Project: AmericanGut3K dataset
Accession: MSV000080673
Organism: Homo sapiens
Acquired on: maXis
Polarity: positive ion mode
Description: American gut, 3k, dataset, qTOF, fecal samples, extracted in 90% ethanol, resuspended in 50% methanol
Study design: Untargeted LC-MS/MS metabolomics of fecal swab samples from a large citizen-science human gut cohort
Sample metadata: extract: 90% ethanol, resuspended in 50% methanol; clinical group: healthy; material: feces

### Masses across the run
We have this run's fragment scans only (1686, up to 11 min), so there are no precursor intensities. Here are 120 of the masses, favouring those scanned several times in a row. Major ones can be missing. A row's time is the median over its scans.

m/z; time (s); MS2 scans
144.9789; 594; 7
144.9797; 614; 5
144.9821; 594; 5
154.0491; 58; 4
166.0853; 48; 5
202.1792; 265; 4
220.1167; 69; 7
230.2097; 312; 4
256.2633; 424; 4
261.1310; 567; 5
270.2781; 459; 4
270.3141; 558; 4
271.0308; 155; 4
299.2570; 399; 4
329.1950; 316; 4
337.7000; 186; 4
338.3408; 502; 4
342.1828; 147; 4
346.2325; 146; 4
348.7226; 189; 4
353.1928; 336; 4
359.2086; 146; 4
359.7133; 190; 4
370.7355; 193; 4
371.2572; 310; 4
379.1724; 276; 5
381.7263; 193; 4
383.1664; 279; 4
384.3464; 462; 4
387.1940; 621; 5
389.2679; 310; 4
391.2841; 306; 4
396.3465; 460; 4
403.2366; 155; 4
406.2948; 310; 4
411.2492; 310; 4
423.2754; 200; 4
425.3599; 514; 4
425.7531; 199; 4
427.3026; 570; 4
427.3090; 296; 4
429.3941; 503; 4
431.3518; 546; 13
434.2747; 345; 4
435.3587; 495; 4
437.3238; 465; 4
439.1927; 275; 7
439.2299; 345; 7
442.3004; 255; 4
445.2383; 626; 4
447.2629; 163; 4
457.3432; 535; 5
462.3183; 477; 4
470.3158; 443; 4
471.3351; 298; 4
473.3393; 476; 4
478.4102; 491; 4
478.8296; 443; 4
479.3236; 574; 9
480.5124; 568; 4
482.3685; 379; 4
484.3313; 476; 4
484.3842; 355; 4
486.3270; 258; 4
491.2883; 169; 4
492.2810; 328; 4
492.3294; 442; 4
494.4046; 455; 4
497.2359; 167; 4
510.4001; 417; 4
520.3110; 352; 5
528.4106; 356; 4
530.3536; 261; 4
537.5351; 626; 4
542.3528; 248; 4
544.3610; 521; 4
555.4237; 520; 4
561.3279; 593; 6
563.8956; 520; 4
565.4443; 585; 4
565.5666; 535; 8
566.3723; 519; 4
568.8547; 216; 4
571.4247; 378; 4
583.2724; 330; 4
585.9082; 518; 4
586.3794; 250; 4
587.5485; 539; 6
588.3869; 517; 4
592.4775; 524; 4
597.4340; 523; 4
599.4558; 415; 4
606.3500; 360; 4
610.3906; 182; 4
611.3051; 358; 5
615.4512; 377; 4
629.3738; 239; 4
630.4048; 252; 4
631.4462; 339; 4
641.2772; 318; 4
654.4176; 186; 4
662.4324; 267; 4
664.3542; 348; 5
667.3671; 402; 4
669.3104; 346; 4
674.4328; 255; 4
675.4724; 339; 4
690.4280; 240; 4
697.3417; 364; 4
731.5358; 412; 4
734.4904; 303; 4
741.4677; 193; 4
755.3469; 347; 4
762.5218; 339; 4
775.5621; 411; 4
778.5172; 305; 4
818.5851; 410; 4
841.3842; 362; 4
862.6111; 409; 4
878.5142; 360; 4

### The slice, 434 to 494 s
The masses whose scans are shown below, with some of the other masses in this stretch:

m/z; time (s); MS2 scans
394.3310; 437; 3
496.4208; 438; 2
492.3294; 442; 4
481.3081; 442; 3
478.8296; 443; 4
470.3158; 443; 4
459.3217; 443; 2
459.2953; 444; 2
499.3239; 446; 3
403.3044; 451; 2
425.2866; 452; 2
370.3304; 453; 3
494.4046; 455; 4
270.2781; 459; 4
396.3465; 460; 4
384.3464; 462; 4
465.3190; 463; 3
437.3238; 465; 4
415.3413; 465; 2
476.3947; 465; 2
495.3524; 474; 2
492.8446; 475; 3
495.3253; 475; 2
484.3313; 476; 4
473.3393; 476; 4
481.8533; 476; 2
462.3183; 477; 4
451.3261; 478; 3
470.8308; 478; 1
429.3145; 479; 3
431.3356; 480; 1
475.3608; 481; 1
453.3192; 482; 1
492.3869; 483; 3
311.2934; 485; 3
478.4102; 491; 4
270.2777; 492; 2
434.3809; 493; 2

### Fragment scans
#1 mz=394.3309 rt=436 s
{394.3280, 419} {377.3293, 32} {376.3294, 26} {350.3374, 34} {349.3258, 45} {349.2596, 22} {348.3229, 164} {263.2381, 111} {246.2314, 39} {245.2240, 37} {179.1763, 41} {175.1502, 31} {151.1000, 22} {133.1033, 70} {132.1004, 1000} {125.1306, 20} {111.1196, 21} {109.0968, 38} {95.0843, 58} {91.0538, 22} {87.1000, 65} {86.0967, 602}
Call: Ion formula C24H44NO3+; adduct and structure open. A better scan would help confirm this.

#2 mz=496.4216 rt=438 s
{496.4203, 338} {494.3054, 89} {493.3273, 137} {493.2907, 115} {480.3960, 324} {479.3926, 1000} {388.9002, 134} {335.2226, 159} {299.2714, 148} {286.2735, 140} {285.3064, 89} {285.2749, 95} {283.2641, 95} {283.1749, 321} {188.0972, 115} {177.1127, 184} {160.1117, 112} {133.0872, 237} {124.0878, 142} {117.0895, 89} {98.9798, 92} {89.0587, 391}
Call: C26H58NO7+; most likely C26H54O7 as [M+NH4]+. No structure assigned.
Structure candidates for C26H54O7 [M+NH4]+, most likely first:
  0.38 3,6,9,12,15,18-Hexaoxadotriacontan-1-ol, CCCCCCCCCCCCCCOCCOCCOCCOCCOCCOCCO
  0.62 not listed
Peak assignments:
  m/z 496.4203 precursor
  m/z 479.3926 C26H55O7+ (NH3 lost)
  m/z 283.1749 C12H27O7+
  m/z 160.1117 C11H14N+

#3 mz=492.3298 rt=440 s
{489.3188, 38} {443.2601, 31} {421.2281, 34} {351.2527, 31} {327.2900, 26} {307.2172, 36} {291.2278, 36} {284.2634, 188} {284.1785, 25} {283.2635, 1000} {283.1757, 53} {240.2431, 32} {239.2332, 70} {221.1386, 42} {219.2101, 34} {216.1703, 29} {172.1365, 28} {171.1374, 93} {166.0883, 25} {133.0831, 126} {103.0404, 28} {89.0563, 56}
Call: Best ion formula, uncertain: C28H46NO6+. A better scan would help confirm this.
Peak assignments:
  m/z 283.2635 C18H35O2+
  m/z 171.1374 C10H19O2+

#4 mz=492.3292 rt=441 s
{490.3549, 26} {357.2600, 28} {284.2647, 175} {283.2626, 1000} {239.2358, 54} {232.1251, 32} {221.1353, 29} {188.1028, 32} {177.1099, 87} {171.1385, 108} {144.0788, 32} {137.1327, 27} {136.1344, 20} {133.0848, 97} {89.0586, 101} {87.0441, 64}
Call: Best ion formula, uncertain: C28H46NO6+. A better scan would help confirm this.
Peak assignments:
  m/z 283.2626 C18H35O2+
  m/z 239.2358 C16H31O+
  m/z 171.1385 C10H19O2+
  m/z 87.0441 C4H7O2+

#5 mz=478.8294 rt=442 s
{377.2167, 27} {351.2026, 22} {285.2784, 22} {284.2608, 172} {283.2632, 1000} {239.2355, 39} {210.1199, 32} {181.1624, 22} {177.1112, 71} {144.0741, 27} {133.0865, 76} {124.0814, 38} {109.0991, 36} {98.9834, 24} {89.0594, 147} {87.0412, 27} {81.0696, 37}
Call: By mass alone: 133.0865 C6H13O3+, 89.0594 C4H9O2+.

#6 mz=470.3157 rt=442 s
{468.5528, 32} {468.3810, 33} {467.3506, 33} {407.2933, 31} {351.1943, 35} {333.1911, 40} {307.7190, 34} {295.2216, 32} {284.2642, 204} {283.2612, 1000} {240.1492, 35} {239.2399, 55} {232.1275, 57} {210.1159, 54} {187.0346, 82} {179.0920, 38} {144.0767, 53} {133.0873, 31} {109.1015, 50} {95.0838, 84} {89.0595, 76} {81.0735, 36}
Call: By mass alone: 109.1015 C8H13+, 89.0595 C4H9O2+.

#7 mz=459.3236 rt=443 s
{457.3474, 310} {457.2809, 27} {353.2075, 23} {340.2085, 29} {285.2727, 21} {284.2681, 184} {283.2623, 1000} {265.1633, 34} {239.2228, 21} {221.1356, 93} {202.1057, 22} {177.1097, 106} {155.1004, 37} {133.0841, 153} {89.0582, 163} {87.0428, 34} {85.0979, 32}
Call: Best ion formula, uncertain: C27H43N2O4+. A better scan would help confirm this.
Peak assignments:
  m/z 283.2623 C18H35O2+ (C9H8N2O2 lost)

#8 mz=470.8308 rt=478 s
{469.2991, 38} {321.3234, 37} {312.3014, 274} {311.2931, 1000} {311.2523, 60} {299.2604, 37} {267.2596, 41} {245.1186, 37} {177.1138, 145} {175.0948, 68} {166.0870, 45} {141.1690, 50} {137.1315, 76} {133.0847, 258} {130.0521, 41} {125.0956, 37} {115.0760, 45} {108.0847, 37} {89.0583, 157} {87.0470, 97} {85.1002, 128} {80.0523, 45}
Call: By mass alone: 137.1315 C10H17+, 85.1002 C6H13+.

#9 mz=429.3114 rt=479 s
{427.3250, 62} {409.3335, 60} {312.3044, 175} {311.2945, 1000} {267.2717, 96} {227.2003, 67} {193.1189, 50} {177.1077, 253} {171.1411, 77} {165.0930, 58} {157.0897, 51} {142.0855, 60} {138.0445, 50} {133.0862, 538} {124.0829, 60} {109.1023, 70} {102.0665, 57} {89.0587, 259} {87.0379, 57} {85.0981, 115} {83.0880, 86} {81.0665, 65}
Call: By mass alone: 133.0862 C6H13O3+, 89.0587 C4H9O2+.

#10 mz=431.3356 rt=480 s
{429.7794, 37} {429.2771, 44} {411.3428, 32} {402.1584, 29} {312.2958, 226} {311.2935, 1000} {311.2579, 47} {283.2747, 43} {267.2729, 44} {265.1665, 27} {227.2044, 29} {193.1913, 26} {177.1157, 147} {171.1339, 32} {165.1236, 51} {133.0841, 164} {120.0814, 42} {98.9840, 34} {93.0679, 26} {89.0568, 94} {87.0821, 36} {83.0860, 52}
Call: Ion formula C24H47O6+; adduct and structure open. A better scan would help confirm this.
Peak assignments:
  m/z 311.2935 C20H39O2+ (C4H8O4 lost)
  m/z 311.2579 C19H35O3+ (C5H12O3 lost)
  m/z 83.0860 C6H11+

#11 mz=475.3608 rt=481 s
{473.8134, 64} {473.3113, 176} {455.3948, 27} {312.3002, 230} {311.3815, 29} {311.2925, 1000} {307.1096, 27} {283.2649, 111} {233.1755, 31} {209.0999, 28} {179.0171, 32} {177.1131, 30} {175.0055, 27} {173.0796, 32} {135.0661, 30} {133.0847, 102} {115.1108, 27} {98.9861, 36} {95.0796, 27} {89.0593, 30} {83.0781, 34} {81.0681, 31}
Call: Tentatively 2-[2-[2-(2-octadecanoyloxyethoxy)ethoxy]ethoxy]acetic acid, CCCCCCCCCCCCCCCCCC(=O)OCCOCCOCCOCC(=O)O or a related isomer (C26H50O7, [M+H]+).
Peak assignments:
  m/z 311.2925 C20H39O2+ (C6H12O5 lost)

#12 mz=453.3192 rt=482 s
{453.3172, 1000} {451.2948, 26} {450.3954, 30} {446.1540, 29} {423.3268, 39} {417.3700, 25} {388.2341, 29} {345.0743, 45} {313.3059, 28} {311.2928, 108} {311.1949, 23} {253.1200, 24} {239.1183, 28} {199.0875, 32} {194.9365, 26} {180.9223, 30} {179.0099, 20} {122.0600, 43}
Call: Best ion formula, uncertain: C26H45O6+. A better scan would help confirm this.

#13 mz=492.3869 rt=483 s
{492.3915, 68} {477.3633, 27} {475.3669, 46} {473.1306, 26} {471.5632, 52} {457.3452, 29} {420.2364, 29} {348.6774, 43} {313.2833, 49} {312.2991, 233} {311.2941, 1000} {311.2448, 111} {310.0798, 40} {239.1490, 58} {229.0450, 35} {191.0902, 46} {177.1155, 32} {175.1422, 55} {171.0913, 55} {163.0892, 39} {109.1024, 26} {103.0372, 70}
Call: Comes out with scan 11, and the two masses fit one molecule, C26H50O7, as [M+H]+ there and [M+NH4]+ here. Likely 2-[2-[2-(2-octadecanoyloxyethoxy)ethoxy]ethoxy]acetic acid, CCCCCCCCCCCCCCCCCC(=O)OCCOCCOCCOCC(=O)O or a close isomer (C26H50O7, [M+NH4]+).
Peak assignments:
  m/z 492.3915 precursor
  m/z 311.2941 C20H39O2+ (C6H15NO5 lost)
  m/z 239.1490 C10H23O6+
  m/z 191.0902 C8H15O5+

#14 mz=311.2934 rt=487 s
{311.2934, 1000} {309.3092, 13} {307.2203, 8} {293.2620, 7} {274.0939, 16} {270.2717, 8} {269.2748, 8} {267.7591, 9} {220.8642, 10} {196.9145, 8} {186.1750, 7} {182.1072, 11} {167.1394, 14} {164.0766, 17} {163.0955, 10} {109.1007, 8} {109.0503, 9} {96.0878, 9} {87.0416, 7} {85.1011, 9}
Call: Ion formula C20H39O2+; adduct and structure open. A better scan would help confirm this.

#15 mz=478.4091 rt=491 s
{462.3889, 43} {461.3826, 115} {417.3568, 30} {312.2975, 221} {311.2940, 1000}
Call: Ion formula C26H56NO6+; adduct and structure open. Much of the strong signal is not assigned to this ion.

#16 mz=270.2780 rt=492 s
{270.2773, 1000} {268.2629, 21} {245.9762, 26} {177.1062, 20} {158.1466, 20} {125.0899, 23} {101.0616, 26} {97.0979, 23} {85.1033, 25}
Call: Best ion formula, uncertain: C17H36NO+. A better scan would help confirm this.

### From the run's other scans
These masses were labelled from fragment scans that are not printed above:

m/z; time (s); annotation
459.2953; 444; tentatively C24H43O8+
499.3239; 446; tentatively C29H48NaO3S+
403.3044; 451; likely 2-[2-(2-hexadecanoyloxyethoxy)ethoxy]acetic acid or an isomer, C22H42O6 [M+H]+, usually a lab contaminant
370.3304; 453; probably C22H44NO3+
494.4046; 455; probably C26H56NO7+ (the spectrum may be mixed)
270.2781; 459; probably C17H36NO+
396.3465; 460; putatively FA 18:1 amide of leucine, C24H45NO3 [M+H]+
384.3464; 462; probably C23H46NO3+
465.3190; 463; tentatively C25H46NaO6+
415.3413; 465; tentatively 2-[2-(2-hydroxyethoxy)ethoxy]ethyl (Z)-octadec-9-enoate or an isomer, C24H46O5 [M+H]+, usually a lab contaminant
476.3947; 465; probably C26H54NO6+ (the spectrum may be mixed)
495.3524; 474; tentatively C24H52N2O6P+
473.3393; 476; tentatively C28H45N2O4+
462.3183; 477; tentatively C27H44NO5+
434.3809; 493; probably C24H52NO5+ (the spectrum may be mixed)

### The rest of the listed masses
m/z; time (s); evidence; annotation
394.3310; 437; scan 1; probably C24H44NO3+
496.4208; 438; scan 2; probably C26H54O7 [M+NH4]+
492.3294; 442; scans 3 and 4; tentatively C28H46NO6+
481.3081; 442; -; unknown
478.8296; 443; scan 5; unknown
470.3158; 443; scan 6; unknown
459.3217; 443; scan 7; tentatively C27H43N2O4+
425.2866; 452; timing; probably [M+Na]+ of the molecule that gives 403.3044 (C22H42O6), usually a lab contaminant
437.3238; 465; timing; probably [M+Na]+ of the molecule that gives 415.3413 (C24H46O5), usually a lab contaminant
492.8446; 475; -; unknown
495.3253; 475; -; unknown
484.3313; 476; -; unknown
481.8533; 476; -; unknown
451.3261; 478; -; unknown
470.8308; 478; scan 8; unknown
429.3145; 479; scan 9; unknown
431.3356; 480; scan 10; probably C24H47O6+
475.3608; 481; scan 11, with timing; probably [M+H]+ of the molecule that gives 492.3869 (C26H50O7), usually a lab contaminant
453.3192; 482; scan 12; tentatively C26H45O6+
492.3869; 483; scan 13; likely 2-[2-[2-(2-octadecanoyloxyethoxy)ethoxy]ethoxy]acetic acid or an isomer, C26H50O7 [M+NH4]+, usually a lab contaminant
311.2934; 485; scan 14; probably C20H39O2+
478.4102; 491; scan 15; probably C26H56NO6+ (the spectrum may be mixed)
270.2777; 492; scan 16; tentatively C17H36NO+

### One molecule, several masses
- At 451 s, 2 masses probably come from one molecule, likely 2-[2-(2-hexadecanoyloxyethoxy)ethoxy]acetic acid or an isomer (C22H42O6), usually a lab contaminant: 403.3044 [M+H]+ and 425.2866 [M+Na]+.
- At 465 s, 2 masses probably come from one molecule, tentatively 2-[2-(2-hydroxyethoxy)ethoxy]ethyl (Z)-octadec-9-enoate or an isomer (C24H46O5), usually a lab contaminant: 415.3413 [M+H]+ and 437.3238 [M+Na]+.
- At 483 s, 2 masses probably come from one molecule, likely 2-[2-[2-(2-octadecanoyloxyethoxy)ethoxy]ethoxy]acetic acid or an isomer (C26H50O7), usually a lab contaminant: 492.3869 [M+NH4]+ and 475.3608 [M+H]+.